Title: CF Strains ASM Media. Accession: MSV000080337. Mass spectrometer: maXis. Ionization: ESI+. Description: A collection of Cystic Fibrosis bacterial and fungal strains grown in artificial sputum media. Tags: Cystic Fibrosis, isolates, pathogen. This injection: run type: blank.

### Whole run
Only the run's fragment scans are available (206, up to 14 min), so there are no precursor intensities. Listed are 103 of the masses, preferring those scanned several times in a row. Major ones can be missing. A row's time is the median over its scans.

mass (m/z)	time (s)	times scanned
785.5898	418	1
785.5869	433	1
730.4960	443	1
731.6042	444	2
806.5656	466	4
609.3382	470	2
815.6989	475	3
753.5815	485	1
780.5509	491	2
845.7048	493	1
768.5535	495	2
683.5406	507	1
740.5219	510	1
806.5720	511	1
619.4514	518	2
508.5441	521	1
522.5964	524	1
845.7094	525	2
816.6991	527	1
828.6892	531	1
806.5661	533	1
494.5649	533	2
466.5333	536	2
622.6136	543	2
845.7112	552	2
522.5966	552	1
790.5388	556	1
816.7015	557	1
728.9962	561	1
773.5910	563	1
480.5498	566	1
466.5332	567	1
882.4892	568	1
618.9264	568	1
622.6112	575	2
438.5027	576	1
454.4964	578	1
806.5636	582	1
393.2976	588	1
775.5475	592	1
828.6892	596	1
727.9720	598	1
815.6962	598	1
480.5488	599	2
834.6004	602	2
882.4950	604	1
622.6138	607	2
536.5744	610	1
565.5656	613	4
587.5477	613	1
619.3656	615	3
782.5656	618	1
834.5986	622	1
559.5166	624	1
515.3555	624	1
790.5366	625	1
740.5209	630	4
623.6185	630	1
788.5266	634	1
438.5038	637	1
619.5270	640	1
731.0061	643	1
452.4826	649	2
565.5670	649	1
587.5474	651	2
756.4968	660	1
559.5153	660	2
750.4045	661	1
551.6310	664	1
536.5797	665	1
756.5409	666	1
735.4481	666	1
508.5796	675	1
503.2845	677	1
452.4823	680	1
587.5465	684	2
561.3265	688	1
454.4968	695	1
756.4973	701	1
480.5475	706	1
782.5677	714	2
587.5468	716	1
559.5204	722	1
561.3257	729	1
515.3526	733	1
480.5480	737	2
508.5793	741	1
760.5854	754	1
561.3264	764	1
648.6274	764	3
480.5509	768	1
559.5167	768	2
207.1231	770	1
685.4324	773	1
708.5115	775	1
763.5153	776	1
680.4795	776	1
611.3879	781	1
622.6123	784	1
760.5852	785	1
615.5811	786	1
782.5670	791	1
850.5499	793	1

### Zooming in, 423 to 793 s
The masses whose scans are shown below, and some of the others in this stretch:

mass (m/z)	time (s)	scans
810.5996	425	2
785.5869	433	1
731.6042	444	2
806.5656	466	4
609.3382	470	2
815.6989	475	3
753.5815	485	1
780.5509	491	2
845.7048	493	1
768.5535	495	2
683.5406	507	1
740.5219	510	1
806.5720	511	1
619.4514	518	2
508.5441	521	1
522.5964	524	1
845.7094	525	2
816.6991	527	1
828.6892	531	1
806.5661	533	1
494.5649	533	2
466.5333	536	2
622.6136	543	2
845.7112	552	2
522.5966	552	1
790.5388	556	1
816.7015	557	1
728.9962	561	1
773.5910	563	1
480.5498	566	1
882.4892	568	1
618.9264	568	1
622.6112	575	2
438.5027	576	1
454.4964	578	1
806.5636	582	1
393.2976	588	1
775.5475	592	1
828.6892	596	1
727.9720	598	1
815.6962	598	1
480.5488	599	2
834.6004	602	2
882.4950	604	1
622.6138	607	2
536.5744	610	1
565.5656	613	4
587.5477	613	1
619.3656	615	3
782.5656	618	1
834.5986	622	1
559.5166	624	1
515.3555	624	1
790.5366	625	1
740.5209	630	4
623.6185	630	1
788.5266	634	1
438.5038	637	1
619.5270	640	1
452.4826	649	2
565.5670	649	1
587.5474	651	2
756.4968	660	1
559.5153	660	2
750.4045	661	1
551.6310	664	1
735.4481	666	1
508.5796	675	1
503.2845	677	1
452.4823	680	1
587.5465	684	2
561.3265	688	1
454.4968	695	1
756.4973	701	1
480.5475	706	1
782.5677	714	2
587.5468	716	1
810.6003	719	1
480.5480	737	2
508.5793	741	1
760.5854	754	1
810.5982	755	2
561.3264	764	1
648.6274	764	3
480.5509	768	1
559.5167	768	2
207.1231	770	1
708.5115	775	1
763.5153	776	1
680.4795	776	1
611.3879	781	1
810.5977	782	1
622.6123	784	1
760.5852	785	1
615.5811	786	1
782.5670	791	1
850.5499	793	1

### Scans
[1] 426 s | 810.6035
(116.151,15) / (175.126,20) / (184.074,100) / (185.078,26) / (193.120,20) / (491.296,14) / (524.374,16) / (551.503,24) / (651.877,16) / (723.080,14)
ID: phosphatidylcholine; PC 38:4; C46H84NO8P; [M+H]+.
Assigned peaks:
524.374 = C26H55NO7P+
551.503 = C35H67O4+

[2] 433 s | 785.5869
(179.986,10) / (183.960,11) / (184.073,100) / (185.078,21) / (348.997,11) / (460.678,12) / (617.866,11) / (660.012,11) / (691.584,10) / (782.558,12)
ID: Ion formula probably C44H83NO8P+. The selected precursor is its M+1 isotope peak.

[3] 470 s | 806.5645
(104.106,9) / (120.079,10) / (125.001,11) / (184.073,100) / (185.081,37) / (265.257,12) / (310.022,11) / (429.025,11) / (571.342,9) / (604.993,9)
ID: Composition C44H82NNaO8P+; not identified further. Class: Glycerophospholipids. Another ion of the same compound would help confirm this.
Assigned peaks:
104.106 = C5H14NO+
120.079 = C6H11NNa+
185.081 = C9H13O4+

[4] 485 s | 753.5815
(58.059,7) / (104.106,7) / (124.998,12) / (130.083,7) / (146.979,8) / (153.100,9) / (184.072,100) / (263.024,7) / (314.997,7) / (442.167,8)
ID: Ion formula probably C41H83N2NaO6P+. Another ion of the same compound would help confirm this.
Assigned peaks:
104.106 = C5H14NO+
153.100 = C6H14N2NaO+

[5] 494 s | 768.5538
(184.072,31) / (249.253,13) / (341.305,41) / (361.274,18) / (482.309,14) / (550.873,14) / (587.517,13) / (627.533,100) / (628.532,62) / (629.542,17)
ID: Composition C43H79NO8P+; not identified further. Class: Glycerophospholipids.
Assigned peaks:
341.305 = C21H41O3+
361.274 = C23H37O3+
627.533 = C41H71O4+
628.532 = C40H70NO4+

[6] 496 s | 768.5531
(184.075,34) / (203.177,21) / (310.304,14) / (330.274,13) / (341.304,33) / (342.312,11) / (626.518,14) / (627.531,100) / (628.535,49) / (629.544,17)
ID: Composition C43H79NO8P+; not identified further. Class: Glycerophospholipids.
Assigned peaks:
341.304 = C21H41O3+
626.518 = C40H68NO4+
627.531 = C41H71O4+

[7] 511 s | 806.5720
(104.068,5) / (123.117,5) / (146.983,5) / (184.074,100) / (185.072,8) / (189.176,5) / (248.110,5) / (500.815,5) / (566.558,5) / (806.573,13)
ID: Probably PC 38:6, C46H80NO8P, as [M+H]+.
Assigned peaks:
123.117 = C9H15+
146.983 = C4H4O4P+
806.573 = C46H81NO8P+ (precursor)

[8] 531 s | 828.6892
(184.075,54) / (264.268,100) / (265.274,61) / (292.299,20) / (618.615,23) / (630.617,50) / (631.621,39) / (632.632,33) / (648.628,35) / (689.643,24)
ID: Lipid: PC O-40:2 (C48H94NO7P, [M+H]+). Only the total of carbons and double bonds is known.
Assigned peaks:
264.268 = C18H34N+
292.299 = C20H38N+
630.617 = C42H80NO2+
631.621 = C46H79+
632.632 = C42H82NO2+
648.628 = C42H82NO3+
689.643 = C45H85O4+

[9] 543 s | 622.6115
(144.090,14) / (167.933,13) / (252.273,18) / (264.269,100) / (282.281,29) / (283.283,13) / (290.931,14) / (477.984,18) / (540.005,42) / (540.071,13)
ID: [M+H]+ of Cer 18:1;O2/22:0, C40H79NO3 (rule-based lipid annotation).
Assigned peaks:
264.269 = C18H34N+
282.281 = C18H36NO+

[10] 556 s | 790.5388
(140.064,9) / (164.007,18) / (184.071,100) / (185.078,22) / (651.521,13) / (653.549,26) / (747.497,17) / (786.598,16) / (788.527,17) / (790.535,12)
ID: Ion formula probably C45H77NO8P+.

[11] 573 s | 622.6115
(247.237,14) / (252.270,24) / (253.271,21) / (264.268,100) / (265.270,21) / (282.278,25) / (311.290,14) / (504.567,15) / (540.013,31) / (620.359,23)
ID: Fragments are those of a ceramide. Mass fits Cer 18:1;O2/22:0, C40H79NO3, as [M+H]+.
Assigned peaks:
252.270 = C17H34N+
264.268 = C18H34N+
282.278 = C18H36NO+

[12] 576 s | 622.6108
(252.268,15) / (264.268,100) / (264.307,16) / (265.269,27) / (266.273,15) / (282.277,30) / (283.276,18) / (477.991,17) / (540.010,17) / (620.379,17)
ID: Cer 18:1;O2/22:0, C40H79NO3, [M+H]+; ceramide by its class-specific fragments. Double-bond positions are not determined.
Assigned peaks:
252.268 = C17H34N+
264.268 = C18H34N+
282.277 = C18H36NO+

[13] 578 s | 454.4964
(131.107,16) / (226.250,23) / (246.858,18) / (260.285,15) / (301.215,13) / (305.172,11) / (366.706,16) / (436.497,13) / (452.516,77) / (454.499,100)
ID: Ion formula probably C30H64NO+. This spectrum alone may not be enough to confirm it. Some main peaks are unassigned, so the spectrum may be mixed.

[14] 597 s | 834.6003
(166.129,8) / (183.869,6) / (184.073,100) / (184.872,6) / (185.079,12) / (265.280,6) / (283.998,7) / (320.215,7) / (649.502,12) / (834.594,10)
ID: Probably PC 40:6, C48H84NO8P, as [M+H]+.

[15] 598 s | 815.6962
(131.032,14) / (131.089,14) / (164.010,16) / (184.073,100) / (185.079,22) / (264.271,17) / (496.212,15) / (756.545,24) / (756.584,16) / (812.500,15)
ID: Fragments are those of a sphingomyelin. Mass fits SM 42:1;O2, C47H95N2O6P, as [M+H]+.
Assigned peaks:
164.010 = C4H7NO4P+
264.271 = C18H34N+

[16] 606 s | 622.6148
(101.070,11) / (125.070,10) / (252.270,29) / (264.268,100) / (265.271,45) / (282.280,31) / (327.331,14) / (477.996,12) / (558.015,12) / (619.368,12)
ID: [M+H]+ of Cer 18:1;O2/22:0, C40H79NO3 (rule-based lipid annotation).
Assigned peaks:
252.270 = C17H34N+
264.268 = C18H34N+
282.280 = C18H36NO+

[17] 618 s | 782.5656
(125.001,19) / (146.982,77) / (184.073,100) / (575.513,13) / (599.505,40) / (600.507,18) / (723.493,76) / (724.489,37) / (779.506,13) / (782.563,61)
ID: Composition C42H82NNaO8P+; not identified further. Class: Glycerophospholipids.
Assigned peaks:
146.982 = C2H5NaO4P+
723.493 = C39H73NaO8P+ (C3H9N lost)
724.489 = C38H72NNaO8P+ (C4H10 lost)
782.563 = C42H82NNaO8P+ (precursor)

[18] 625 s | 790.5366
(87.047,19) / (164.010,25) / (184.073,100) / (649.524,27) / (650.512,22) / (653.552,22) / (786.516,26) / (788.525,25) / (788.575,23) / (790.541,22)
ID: Ion formula probably C45H77NO8P+.
Assigned peaks:
164.010 = C4H7NO4P+
649.524 = C43H69O4+
653.552 = C43H73O4+
790.541 = C45H77NO8P+ (precursor)

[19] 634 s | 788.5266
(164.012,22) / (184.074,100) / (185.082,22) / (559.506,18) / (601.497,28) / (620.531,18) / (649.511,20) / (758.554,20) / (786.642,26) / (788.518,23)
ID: Precursor ion composition C45H75NO8P+; no structure assigned.
Assigned peaks:
185.082 = C9H13O4+
559.506 = C37H67O3+
788.518 = C45H75NO8P+ (precursor)

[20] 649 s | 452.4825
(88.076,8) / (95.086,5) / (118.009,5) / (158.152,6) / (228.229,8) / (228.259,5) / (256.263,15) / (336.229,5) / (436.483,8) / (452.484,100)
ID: Ion formula probably C30H62NO+.

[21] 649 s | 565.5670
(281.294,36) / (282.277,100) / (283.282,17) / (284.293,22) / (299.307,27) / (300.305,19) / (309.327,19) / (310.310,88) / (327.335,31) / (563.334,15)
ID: Ion formula probably C36H73N2O2+.
Assigned peaks:
281.294 = C18H37N2+
282.277 = C18H36NO+
284.293 = C18H38NO+
299.307 = C18H39N2O+
309.327 = C20H41N2+
310.310 = C20H40NO+
327.335 = C20H43N2O+
Possible structures for C36H72N2O2 [M+H]+ (probability):
N-[2-(hexadecanoylamino)ethyl]octadecanamide, CCCCCCCCCCCCCCCCCC(=O)NCCNC(=O)CCCCCCCCCCCCCCC 0.32
N-[4-(hexadecanoylamino)butyl]hexadecanamide, CCCCCCCCCCCCCCCC(=O)NCCCCNC(=O)CCCCCCCCCCCCCCC 0.08
other 0.60

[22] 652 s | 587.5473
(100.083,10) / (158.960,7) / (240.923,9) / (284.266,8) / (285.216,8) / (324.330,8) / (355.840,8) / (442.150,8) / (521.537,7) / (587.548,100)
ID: Ion formula probably C36H72N2NaO2+. Another ion of the same compound would help confirm this.

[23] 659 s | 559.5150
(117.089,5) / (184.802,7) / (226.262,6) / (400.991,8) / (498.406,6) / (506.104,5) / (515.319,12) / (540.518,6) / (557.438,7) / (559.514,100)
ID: Ion formula probably C34H68N2NaO2+. Another ion of the same compound would help confirm this.

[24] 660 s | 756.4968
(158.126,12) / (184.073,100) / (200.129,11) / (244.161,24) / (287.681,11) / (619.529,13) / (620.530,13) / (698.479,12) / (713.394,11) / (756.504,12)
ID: A weak lead: LPC 36:10, C44H70NO7P, [M+H]+.
Assigned peaks:
200.129 = C10H18NO3+
756.504 = C44H71NO7P+ (precursor)

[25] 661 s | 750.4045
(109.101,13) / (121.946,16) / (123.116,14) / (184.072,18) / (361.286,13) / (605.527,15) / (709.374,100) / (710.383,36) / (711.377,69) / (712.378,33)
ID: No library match. No confident formula. By mass alone: 109.101 C8H13+.

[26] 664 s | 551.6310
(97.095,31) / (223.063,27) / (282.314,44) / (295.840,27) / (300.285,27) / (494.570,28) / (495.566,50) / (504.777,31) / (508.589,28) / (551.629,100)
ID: Ion formula probably C38H80N+. The selected precursor is its M+1 isotope peak.

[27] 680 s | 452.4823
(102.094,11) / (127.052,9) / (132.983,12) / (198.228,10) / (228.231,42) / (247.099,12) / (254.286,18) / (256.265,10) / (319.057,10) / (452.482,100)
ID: Ion formula probably C30H62NO+.

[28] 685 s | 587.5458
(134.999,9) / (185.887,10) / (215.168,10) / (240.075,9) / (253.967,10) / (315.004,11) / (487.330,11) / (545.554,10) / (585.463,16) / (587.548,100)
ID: Ion formula probably C36H72N2NaO2+. Another ion of the same compound would help confirm this.

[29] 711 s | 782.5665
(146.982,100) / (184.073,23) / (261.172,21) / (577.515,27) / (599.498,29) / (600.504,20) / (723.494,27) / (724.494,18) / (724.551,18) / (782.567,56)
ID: A weak lead: PC O-34:2;O, C42H82NO8P, [M+Na]+.
Assigned peaks:
146.982 = C2H5NaO4P+
723.494 = C39H73NaO8P+ (C3H9N lost)
724.494 = C38H72NNaO8P+ (C4H10 lost)
782.567 = C42H82NNaO8P+ (precursor)

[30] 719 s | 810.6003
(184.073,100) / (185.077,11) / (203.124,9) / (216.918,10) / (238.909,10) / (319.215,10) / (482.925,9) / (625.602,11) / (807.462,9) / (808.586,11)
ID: phosphatidylcholine; PC 38:4; C46H84NO8P; [M+H]+.

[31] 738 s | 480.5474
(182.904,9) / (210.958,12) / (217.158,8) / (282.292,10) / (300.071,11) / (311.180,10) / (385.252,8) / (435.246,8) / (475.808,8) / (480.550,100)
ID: Ion formula probably C33H70N+. A better scan would help confirm this.

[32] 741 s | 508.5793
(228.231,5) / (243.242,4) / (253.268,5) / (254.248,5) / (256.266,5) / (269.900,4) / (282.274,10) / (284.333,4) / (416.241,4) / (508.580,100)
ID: Ion formula probably C35H74N+. A better scan would help confirm this.

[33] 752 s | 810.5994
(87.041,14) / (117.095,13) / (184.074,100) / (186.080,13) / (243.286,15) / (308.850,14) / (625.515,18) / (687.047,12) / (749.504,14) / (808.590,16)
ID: Level 3: PC 38:4 | C46H84NO8P | [M+H]+.

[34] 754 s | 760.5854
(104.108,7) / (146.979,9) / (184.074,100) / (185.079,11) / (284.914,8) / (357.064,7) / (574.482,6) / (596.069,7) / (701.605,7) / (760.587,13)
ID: Probably PC 34:1, C42H82NO8P, as [M+H]+.

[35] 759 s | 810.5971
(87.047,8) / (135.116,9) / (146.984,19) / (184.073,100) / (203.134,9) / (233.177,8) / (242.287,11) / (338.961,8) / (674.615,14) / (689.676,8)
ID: Probably PC 38:4, C46H84NO8P, as [M+H]+.
Assigned peaks:
135.116 = C10H15+
146.984 = C4H4O4P+

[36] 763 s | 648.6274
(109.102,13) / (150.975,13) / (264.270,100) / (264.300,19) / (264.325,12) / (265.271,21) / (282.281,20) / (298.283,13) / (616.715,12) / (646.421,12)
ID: ceramide; Cer 18:1;O2/24:1; C42H81NO3; [M+H]+. Double-bond positions are not determined.
Assigned peaks:
109.102 = C8H13+
264.270 = C18H34N+
282.281 = C18H36NO+

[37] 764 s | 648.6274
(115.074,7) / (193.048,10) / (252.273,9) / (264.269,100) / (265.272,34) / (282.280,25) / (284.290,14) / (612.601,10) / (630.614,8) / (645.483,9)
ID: Cer 18:1;O2/24:1, C42H81NO3, [M+H]+; ceramide by its class-specific fragments.
Assigned peaks:
115.074 = C6H11O2+
264.269 = C18H34N+
282.280 = C18H36NO+
630.614 = C42H80NO2+ (H2O lost)

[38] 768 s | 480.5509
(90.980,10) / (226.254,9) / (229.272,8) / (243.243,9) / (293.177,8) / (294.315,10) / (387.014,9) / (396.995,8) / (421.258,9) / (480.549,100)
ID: Ion formula probably C33H70N+.

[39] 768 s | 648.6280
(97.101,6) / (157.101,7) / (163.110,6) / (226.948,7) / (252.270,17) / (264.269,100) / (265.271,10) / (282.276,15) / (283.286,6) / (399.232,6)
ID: Fragments are those of a ceramide. Mass fits Cer 18:1;O2/24:1, C42H81NO3, as [M+H]+.
Assigned peaks:
97.101 = C7H13+
157.101 = C12H13+
252.270 = C17H34N+
264.269 = C18H34N+

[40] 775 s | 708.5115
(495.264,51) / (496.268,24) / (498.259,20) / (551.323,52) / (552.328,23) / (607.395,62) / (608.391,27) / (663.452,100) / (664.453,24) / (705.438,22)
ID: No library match. No confident formula. Precursor loses C2H7N to 663.452.

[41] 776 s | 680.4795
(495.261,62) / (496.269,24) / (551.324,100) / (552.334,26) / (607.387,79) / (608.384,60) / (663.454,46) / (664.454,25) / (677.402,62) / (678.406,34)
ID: Ion formula probably C42H67NO4P+.

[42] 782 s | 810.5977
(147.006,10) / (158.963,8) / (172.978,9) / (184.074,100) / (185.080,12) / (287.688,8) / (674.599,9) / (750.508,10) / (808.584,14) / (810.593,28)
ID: Probably PC 38:4, C46H84NO8P, as [M+H]+.
Assigned peaks:
147.006 = CH8O6P+
810.593 = C46H85NO8P+ (precursor)

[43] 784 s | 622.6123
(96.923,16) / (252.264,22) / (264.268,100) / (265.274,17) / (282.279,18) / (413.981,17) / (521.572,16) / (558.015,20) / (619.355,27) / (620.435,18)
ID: Level 3: Cer 18:1;O2/22:0 | C40H79NO3 | [M+H]+. Double-bond positions are not determined.
Assigned peaks:
264.268 = C18H34N+
282.279 = C18H36NO+

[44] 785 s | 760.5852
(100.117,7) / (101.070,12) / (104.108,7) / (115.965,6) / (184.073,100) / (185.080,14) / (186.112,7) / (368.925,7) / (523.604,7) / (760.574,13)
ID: phosphatidylcholine; PC 34:1; C42H82NO8P; [M+H]+.
Assigned peaks:
104.108 = C5H14NO+
185.080 = C9H13O4+
186.112 = C9H16NO3+

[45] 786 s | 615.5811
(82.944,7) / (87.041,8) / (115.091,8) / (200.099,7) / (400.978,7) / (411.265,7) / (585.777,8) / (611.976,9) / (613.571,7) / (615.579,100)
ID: Ion formula probably C38H76N2NaO2+. Another ion of the same compound would help confirm this.

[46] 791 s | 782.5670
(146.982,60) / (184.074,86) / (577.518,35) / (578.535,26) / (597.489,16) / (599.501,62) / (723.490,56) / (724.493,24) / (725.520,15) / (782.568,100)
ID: Ion formula probably C42H82NNaO8P+. Class: Glycerophospholipids.
Assigned peaks:
146.982 = C2H5NaO4P+
723.490 = C39H73NaO8P+ (C3H9N lost)
782.568 = C42H82NNaO8P+ (precursor)

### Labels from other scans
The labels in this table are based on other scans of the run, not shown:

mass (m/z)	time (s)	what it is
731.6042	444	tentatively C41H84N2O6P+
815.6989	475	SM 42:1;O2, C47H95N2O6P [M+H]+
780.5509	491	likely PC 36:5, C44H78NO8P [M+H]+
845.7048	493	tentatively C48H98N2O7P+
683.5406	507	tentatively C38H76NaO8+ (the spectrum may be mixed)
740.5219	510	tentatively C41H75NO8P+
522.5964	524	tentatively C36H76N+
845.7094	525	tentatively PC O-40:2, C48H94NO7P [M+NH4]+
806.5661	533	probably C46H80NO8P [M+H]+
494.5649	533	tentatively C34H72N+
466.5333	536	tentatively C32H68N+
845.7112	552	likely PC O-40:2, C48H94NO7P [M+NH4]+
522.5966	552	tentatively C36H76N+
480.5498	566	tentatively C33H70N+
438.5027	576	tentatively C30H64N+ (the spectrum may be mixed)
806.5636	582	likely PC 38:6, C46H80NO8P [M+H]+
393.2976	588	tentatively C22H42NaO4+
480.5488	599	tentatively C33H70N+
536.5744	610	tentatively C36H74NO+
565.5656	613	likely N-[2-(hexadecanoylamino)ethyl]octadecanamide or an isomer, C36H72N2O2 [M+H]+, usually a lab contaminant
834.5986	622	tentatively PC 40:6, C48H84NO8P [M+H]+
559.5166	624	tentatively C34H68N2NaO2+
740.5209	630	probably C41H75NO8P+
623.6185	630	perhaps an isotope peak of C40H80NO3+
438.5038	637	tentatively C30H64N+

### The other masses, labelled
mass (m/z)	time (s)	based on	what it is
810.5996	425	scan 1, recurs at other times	PC 38:4, C46H84NO8P [M+H]+ (perhaps background, or a peak's tail)
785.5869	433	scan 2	perhaps an isotope peak of C44H83NO8P+
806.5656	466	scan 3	probably C44H82NNaO8P+
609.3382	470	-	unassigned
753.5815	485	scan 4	tentatively C41H83N2NaO6P+
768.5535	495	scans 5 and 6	C43H79NO8P+
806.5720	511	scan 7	likely PC 38:6, C46H80NO8P [M+H]+
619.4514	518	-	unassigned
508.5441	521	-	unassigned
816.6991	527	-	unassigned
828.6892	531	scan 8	PC O-40:2, C48H94NO7P [M+H]+
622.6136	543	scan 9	Cer 18:1;O2/22:0, C40H79NO3 [M+H]+
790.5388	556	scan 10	tentatively C45H77NO8P+
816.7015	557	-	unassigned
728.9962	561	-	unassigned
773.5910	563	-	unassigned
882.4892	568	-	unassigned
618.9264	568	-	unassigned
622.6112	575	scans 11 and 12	Cer 18:1;O2/22:0, C40H79NO3 [M+H]+
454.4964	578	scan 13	tentatively C30H64NO+ (the spectrum may be mixed)
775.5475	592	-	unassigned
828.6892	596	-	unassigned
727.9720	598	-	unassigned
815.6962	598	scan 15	SM 42:1;O2, C47H95N2O6P [M+H]+
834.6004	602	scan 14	likely PC 40:6, C48H84NO8P [M+H]+
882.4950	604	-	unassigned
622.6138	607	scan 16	Cer 18:1;O2/22:0, C40H79NO3 [M+H]+
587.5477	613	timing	probably [M+Na]+ of the molecule that gives 565.5656 (likely N-[2-(hexadecanoylamino)ethyl]octadecanamide or an isomer), usually a lab contaminant
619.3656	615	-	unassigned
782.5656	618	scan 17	C42H82NNaO8P+
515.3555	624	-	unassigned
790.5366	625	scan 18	tentatively C45H77NO8P+
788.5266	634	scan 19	C45H75NO8P+
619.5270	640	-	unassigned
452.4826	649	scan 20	tentatively C30H62NO+
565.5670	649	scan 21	tentatively C36H73N2O2+
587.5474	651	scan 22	tentatively C36H72N2NaO2+
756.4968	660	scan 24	tentatively LPC 36:10, C44H70NO7P [M+H]+
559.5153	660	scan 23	tentatively C34H68N2NaO2+
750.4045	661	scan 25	unassigned
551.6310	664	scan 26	perhaps an isotope peak of C38H80N+
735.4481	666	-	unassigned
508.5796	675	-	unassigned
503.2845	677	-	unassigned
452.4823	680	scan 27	tentatively C30H62NO+
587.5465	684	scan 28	tentatively C36H72N2NaO2+
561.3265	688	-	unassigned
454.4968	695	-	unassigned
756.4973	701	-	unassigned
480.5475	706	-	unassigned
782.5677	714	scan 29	tentatively PC O-34:2;O, C42H82NO8P [M+Na]+
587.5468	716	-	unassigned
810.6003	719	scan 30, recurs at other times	PC 38:4, C46H84NO8P [M+H]+ (perhaps background, or a peak's tail)
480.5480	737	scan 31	tentatively C33H70N+
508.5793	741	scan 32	tentatively C35H74N+
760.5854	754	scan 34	likely PC 34:1, C42H82NO8P [M+H]+
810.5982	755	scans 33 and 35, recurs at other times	PC 38:4, C46H84NO8P [M+H]+ (perhaps background, or a peak's tail)
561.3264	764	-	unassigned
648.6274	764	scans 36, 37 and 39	Cer 18:1;O2/24:1, C42H81NO3 [M+H]+
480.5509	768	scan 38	tentatively C33H70N+
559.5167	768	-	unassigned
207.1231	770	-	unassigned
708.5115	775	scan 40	unassigned
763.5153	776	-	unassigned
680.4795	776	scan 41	tentatively C42H67NO4P+
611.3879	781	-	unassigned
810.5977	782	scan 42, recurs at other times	likely PC 38:4, C46H84NO8P [M+H]+ (perhaps background, or a peak's tail)
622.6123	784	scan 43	Cer 18:1;O2/22:0, C40H79NO3 [M+H]+
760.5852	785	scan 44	PC 34:1, C42H82NO8P [M+H]+
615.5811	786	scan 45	tentatively C38H76N2NaO2+
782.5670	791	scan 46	tentatively C42H82NNaO8P+
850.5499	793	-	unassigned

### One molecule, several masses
- At 613 s, 2 masses probably come from one molecule, likely N-[2-(hexadecanoylamino)ethyl]octadecanamide or an isomer (C36H72N2O2), usually a lab contaminant: 565.5656 [M+H]+ and 587.5477 [M+Na]+.